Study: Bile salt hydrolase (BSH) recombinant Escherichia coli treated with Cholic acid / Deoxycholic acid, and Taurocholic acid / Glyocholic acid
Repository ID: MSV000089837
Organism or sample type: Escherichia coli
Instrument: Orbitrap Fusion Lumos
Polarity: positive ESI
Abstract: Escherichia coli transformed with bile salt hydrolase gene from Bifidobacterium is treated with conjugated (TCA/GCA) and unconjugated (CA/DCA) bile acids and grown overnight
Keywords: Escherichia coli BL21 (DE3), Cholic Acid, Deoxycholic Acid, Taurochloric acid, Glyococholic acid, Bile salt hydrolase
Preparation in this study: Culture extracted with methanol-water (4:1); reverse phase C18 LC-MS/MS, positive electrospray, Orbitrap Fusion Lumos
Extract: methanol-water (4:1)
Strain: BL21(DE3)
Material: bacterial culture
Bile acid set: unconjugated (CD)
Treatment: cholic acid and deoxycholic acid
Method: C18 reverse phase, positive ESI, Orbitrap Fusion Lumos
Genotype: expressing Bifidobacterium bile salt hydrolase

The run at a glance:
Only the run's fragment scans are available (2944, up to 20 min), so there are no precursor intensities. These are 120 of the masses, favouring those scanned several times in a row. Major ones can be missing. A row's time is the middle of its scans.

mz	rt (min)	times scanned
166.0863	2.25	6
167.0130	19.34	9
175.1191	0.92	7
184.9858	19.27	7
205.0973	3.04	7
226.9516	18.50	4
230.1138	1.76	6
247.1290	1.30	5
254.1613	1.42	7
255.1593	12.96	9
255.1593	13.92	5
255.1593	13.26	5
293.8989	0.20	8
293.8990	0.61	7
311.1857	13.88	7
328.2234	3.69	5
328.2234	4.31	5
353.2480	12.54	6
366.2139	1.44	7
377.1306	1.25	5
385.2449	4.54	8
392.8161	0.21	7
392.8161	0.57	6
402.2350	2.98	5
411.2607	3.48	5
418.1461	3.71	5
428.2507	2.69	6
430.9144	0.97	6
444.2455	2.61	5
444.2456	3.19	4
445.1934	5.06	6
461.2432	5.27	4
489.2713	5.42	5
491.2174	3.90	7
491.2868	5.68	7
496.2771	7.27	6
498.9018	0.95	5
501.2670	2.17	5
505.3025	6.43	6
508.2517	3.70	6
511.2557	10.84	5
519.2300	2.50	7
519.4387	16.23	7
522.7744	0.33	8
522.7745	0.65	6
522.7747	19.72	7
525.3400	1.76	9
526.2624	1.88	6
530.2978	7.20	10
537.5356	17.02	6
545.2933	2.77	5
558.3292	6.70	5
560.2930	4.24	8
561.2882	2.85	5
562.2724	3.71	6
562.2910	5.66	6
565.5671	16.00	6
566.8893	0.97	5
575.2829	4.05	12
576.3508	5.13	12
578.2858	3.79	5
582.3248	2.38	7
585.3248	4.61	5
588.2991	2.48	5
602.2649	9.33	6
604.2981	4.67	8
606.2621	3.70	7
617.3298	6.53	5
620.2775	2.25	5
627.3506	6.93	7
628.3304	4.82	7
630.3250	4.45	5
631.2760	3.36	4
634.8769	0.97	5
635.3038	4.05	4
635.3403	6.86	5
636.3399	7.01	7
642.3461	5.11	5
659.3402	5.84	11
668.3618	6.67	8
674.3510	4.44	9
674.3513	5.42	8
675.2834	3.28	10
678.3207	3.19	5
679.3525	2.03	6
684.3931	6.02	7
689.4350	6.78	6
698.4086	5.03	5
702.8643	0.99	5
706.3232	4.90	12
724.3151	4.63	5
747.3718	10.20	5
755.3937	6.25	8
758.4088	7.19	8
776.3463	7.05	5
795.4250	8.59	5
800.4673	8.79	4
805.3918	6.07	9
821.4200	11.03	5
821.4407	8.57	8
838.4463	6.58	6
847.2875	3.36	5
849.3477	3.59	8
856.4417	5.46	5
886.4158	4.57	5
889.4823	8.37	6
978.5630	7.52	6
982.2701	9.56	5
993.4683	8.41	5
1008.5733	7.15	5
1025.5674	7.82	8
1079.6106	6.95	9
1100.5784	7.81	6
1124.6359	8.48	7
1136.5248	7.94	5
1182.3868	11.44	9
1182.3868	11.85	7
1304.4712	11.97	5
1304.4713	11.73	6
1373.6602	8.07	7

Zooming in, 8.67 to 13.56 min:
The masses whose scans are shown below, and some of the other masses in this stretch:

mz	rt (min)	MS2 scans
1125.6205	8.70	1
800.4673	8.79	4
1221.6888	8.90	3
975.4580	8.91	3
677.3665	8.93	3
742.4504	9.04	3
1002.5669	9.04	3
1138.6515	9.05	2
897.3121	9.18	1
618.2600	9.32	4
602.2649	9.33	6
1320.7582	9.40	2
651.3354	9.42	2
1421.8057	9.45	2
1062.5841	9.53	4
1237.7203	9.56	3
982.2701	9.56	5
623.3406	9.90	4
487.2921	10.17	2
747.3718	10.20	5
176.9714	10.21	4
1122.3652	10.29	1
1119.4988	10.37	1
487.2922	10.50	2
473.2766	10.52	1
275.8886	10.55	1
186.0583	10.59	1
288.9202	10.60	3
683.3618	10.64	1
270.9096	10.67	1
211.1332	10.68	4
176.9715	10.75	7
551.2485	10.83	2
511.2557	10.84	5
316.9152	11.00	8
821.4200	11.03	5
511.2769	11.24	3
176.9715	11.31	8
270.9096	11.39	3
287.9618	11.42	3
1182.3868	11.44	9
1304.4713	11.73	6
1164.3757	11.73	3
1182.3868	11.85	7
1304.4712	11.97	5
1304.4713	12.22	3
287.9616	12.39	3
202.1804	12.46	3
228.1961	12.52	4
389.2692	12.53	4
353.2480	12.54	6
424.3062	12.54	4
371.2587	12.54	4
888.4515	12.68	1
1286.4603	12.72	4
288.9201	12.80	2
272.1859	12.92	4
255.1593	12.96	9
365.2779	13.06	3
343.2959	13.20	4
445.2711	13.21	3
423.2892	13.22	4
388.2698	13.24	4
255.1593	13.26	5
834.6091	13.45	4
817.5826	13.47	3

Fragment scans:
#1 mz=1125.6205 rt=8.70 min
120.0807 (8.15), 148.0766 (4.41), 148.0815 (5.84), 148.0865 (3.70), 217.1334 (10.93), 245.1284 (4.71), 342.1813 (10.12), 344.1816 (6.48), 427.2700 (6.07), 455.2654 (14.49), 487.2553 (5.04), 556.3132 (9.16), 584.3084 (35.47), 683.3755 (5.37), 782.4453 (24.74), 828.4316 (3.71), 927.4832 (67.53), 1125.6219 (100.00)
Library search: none. Formula: undetermined. Small ions: 120.0807 C8H10N+.

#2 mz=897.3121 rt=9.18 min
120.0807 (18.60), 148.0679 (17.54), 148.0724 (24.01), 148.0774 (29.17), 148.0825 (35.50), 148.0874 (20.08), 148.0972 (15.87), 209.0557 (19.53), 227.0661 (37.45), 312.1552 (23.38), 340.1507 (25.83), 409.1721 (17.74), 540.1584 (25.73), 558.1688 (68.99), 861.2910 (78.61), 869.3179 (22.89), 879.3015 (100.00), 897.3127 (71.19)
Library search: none. Formula: undetermined. Losses from the precursor: H2O to 879.3015, 2 H2O to 861.2910. Small ions: 120.0807 C8H10N+. Commonly read as 120.0807 (phenylalanine immonium), though other structures fit.

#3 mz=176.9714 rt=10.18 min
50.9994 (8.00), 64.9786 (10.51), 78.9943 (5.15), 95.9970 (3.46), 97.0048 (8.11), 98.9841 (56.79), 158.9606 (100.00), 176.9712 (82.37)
Tentatively Medronic acid, O=P(O)(O)CP(=O)(O)O (CH6O6P2, [M+H]+). Class: Organic phosphonic acids and derivatives.
Ranked candidates for CH6O6P2 [M+H]+:
Medronic acid, O=P(O)(O)CP(=O)(O)O, p=0.65
none of these, p=0.35
Peak formulas, by exact mass:
176.9712 precursor
158.9606 CH5O5P2+
97.0048 CH6O3P+

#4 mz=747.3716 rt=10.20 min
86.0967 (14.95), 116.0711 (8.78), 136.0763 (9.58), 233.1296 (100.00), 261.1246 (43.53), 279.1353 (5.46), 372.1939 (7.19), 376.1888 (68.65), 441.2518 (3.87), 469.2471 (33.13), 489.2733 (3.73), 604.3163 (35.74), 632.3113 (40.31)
Likely formula C39H50N6O9 ([M+H]+, ion C39H51N6O9+). Class: Polypeptides.
Ranked candidates for C39H50N6O9 [M+H]+:
CC(C)CC(NC(=O)C(Cc1ccccc1)NC(=O)C1CCC(=O)N1)C(=O)N1CCCC1C(=O)NC(Cc1ccc(O)cc1)C(=O)N1CCCC1C(=O)O (in silico), p=0.18
none of these, p=0.82
Peak formulas, by exact mass:
632.3113 C37H40N6O4+•
604.3163 C38H42N3O4+
279.1353 C15H15N6+
136.0763 C8H10NO+
116.0711 C5H10NO2+
86.0967 C5H12N+

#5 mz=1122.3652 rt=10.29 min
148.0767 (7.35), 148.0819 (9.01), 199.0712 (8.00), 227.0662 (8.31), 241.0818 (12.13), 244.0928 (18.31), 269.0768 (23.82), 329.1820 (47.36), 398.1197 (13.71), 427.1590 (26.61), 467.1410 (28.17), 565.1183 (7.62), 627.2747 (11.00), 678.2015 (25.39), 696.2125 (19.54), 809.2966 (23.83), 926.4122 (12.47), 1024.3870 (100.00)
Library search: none. Formula: undetermined. Losses from the precursor: H3PO4 to 1024.3870.

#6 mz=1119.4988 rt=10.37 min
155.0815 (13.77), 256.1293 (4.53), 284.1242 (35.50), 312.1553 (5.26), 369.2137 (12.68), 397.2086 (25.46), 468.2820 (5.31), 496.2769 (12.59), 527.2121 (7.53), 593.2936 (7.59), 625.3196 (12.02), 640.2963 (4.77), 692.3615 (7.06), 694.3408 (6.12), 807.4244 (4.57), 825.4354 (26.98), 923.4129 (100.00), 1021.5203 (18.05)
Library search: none. Formula: undetermined. Losses from the precursor: H3PO4 to 1021.5203. Small ions: 155.0815 C7H11N2O2+.

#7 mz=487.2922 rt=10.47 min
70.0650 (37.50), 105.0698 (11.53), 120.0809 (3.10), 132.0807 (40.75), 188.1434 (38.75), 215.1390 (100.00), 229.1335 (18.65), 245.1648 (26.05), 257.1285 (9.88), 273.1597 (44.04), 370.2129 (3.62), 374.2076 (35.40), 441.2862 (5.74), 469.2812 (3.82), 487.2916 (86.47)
Likely formula C26H38N4O5 ([M+H]+, ion C26H39N4O5+).
Peak formulas, by exact mass:
487.2916 precursor
441.2862 C25H37N4O3+
374.2076 C20H28N3O4+
273.1597 C16H21N2O2+
257.1285 C15H17N2O2+
245.1648 C15H21N2O+
229.1335 C14H17N2O+
215.1390 C10H19N2O3+
188.1434 C13H18N+
132.0807 C9H10N+
105.0698 C8H9+
70.0650 C4H8N+

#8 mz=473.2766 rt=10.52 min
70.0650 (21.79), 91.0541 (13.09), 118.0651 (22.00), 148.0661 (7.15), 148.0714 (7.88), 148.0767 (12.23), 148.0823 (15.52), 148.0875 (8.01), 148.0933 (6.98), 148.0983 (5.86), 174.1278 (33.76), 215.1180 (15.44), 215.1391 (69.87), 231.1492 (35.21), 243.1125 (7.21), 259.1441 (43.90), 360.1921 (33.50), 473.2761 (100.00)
Ion formula probably C25H37N4O5+.
Peak formulas, by exact mass:
473.2761 precursor
360.1921 C19H26N3O4+
259.1441 C15H19N2O2+
243.1125 C14H15N2O2+
231.1492 C14H19N2O+
215.1391 C10H19N2O3+
215.1180 C13H15N2O+
174.1278 C12H16N+
118.0651 C8H8N+
91.0541 C7H7+
70.0650 C4H8N+

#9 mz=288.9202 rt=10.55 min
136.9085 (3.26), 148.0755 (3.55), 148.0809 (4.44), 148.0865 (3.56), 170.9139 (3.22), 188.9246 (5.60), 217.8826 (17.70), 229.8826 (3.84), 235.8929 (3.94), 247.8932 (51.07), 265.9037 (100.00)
Reads as inorganic or metal-containing ion.

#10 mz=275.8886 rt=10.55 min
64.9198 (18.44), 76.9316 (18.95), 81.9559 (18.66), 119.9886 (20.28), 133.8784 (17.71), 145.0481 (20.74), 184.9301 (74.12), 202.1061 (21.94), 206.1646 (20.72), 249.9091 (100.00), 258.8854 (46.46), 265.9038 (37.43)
Reads as inorganic or metal-containing ion.

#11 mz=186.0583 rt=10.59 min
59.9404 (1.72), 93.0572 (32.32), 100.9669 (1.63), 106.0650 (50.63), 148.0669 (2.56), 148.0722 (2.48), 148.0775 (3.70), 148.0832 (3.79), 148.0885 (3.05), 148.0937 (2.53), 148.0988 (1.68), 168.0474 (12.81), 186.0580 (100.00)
Likely formula C8H11NO2S ([M+H]+, ion C8H12NO2S+). Class: Pyridines and derivatives.
Peak formulas, by exact mass:
186.0580 precursor
168.0474 C8H10NOS+
106.0650 C7H8N+
93.0572 C6H7N+•

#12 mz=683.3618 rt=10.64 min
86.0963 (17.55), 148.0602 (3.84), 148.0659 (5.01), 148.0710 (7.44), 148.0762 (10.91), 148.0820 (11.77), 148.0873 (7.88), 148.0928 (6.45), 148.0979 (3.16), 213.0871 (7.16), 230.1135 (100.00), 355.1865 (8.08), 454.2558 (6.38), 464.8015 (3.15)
Likely formula C31H50N6O11 ([M+H]+, ion C31H51N6O11+). This scan alone may not settle the call.
Peak formulas, by exact mass:
230.1135 C9H16N3O4+
213.0871 C9H13N2O4+
86.0963 C5H12N+

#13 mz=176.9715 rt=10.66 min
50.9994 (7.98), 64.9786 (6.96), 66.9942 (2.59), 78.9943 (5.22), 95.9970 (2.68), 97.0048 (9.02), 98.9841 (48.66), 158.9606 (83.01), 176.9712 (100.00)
Tentatively Medronic acid, O=P(O)(O)CP(=O)(O)O (CH6O6P2, [M+H]+). Class: Organic phosphonic acids and derivatives.
Ranked candidates for CH6O6P2 [M+H]+:
Medronic acid, O=P(O)(O)CP(=O)(O)O, p=0.65
none of these, p=0.35
Peak formulas, by exact mass:
176.9712 precursor
158.9606 CH5O5P2+
97.0048 CH6O3P+

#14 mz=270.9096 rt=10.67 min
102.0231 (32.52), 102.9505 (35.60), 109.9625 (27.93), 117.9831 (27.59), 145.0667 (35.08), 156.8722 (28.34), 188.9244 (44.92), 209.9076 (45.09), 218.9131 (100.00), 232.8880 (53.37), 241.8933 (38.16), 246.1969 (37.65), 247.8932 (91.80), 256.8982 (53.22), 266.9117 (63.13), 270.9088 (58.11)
Reads as inorganic or metal-containing ion.

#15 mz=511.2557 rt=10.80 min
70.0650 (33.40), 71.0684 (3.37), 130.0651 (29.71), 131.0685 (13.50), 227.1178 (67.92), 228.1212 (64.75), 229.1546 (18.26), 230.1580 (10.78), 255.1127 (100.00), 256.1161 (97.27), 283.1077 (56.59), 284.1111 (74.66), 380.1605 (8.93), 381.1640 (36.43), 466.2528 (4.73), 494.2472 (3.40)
Likely formula C27H34N4O6 ([M+H]+, ion C27H35N4O6+).
Peak formulas, by exact mass:
380.1605 C21H22N3O4+
284.1111 C11H16N4O5+•
283.1077 C16H15N2O3+
256.1161 C10H16N4O4+•
255.1127 C15H15N2O2+
229.1546 C11H21N2O3+
228.1212 C9H16N4O3+•
227.1178 C14H15N2O+
130.0651 C9H8N+
70.0650 C4H8N+

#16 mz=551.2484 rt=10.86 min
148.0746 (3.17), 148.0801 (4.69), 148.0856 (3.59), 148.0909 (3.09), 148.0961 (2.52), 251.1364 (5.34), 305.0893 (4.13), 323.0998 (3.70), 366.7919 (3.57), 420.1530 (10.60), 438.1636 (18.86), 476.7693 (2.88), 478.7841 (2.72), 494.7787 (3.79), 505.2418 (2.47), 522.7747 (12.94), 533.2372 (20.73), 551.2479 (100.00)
Likely formula C27H36N4O7 ([M+Na]+, ion C27H36N4NaO7+).
Peak formulas, by exact mass:
551.2479 precursor
533.2372 C27H34N4NaO6+
505.2418 C26H34N4NaO5+
438.1636 C21H25N3NaO6+
420.1530 C21H23N3NaO5+
323.0998 C16H16N2NaO4+
305.0893 C16H14N2NaO3+
251.1364 C11H20N2NaO3+

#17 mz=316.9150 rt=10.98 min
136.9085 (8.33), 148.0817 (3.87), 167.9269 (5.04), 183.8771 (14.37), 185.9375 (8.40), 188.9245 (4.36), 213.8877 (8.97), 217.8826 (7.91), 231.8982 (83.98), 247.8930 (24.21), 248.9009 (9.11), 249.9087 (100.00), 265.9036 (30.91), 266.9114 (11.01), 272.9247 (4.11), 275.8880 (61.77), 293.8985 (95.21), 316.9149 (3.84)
Reads as inorganic or metal-containing ion.

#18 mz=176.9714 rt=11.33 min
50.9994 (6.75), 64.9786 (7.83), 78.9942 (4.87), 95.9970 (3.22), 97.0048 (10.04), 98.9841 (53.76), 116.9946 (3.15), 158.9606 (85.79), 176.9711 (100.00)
Tentatively Medronic acid, O=P(O)(O)CP(=O)(O)O (CH6O6P2, [M+H]+). Class: Organic phosphonic acids and derivatives.
Ranked candidates for CH6O6P2 [M+H]+:
Medronic acid, O=P(O)(O)CP(=O)(O)O, p=0.65
none of these, p=0.35
Peak formulas, by exact mass:
176.9711 precursor
158.9606 CH5O5P2+
97.0048 CH6O3P+

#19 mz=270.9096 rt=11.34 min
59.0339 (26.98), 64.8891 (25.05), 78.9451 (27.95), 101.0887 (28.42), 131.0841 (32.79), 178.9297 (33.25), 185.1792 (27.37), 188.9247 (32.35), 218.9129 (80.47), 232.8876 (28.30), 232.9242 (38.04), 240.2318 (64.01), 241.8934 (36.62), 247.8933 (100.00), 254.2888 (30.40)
Reads as inorganic or metal-containing ion.

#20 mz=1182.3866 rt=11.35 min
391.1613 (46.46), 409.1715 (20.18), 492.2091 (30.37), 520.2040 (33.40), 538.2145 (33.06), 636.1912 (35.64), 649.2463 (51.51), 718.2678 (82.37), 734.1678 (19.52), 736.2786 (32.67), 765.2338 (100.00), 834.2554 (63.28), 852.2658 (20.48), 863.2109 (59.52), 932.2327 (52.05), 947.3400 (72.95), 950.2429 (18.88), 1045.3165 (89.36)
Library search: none. Formula: undetermined.

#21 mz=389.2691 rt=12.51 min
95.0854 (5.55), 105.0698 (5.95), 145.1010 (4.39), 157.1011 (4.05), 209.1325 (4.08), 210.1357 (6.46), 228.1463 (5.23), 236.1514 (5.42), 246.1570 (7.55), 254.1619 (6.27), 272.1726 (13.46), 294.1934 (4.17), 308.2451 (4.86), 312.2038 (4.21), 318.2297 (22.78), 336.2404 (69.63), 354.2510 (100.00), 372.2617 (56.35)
Composition C24H37O4+; not identified further. Some main peaks are unassigned, so the spectrum may be mixed.

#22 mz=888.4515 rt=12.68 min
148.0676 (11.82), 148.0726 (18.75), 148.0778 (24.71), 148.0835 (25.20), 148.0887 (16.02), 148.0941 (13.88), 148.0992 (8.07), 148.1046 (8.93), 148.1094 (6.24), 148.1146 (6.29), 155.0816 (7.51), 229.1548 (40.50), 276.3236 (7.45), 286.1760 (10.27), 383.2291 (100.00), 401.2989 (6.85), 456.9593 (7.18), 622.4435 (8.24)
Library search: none. Formula: undetermined. Small ions: 155.0816 C7H11N2O2+.

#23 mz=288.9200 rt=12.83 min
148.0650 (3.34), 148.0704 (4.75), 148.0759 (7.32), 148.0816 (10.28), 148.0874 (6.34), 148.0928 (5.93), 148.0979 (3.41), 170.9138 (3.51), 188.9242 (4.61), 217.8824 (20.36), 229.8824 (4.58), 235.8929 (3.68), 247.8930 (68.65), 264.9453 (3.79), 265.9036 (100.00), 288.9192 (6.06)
Reads as inorganic or metal-containing ion.

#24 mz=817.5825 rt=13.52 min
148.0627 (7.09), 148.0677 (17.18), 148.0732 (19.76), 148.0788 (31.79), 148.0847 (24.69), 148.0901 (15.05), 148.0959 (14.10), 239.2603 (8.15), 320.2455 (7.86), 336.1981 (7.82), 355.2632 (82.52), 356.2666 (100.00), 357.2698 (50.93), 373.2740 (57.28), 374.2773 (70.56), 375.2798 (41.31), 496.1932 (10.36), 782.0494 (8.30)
Ion formula probably C48H81O10+. This scan alone may not settle the call. Some main peaks are unassigned, so the spectrum may be mixed.

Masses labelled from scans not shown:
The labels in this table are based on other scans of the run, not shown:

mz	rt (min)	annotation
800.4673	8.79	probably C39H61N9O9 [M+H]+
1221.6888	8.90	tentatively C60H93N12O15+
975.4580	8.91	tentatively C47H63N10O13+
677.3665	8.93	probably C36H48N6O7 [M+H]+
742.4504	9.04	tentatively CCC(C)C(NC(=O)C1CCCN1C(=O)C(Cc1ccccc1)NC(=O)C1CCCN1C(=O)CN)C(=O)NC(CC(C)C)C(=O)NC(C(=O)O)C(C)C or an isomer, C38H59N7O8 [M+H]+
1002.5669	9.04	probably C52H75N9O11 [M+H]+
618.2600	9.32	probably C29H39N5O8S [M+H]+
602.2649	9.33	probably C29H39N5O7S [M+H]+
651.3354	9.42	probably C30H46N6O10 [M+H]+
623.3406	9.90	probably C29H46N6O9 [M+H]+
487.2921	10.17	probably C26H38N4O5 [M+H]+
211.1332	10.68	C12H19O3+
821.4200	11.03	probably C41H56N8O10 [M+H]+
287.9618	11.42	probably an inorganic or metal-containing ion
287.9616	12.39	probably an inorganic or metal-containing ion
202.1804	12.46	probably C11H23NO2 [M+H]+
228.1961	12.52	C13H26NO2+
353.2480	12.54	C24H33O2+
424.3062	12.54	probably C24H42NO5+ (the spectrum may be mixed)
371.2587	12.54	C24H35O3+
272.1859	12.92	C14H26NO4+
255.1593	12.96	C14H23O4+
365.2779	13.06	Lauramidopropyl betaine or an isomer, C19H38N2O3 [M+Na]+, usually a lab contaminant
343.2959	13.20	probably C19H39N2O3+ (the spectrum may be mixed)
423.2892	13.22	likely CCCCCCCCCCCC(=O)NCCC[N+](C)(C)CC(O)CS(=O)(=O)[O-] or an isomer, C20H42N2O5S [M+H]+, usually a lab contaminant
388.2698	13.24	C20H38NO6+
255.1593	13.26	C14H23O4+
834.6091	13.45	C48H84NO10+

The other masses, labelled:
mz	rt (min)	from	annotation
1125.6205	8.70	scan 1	no label
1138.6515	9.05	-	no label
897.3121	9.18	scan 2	no label
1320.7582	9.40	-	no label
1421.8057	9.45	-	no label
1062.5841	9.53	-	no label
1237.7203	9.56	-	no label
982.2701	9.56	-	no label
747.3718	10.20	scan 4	probably C39H50N6O9 [M+H]+
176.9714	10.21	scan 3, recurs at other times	tentatively Medronic acid, CH6O6P2 [M+H]+ (perhaps background, or a peak's tail)
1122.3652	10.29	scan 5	no label
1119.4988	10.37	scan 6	no label
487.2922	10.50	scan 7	probably C26H38N4O5 [M+H]+
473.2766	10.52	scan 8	tentatively C25H37N4O5+
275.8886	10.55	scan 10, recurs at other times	probably an inorganic or metal-containing ion (perhaps background, or a peak's tail)
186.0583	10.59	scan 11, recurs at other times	probably C8H11NO2S [M+H]+ (perhaps background, or a peak's tail)
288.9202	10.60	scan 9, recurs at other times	probably an inorganic or metal-containing ion (perhaps background, or a peak's tail)
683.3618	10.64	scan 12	probably C31H50N6O11 [M+H]+
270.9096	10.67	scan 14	probably an inorganic or metal-containing ion
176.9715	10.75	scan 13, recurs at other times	tentatively Medronic acid, CH6O6P2 [M+H]+ (perhaps background, or a peak's tail)
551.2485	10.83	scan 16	probably C27H36N4O7 [M+Na]+
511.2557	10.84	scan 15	probably C27H34N4O6 [M+H]+
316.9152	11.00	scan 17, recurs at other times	probably an inorganic or metal-containing ion (perhaps background, or a peak's tail)
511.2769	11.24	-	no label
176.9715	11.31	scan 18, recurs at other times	tentatively Medronic acid, CH6O6P2 [M+H]+ (perhaps background, or a peak's tail)
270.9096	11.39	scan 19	probably an inorganic or metal-containing ion
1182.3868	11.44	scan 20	no label
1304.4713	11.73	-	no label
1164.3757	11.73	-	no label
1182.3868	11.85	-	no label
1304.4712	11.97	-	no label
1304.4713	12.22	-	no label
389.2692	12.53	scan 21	probably C24H37O4+ (the spectrum may be mixed)
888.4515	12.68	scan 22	no label
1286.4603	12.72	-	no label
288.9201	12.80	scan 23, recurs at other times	probably an inorganic or metal-containing ion (perhaps background, or a peak's tail)
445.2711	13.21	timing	probably [M+Na]+ of the molecule that gives 423.2892 (C20H42N2O5S), usually a lab contaminant
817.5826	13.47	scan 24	tentatively C48H81O10+ (the spectrum may be mixed)

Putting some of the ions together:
- At 13.22 min, 2 masses probably come from one molecule, likely CCCCCCCCCCCC(=O)NCCC[N+](C)(C)CC(O)CS(=O)(=O)[O-] or an isomer (C20H42N2O5S), usually a lab contaminant: 423.2892 [M+H]+ and 445.2711 [M+Na]+.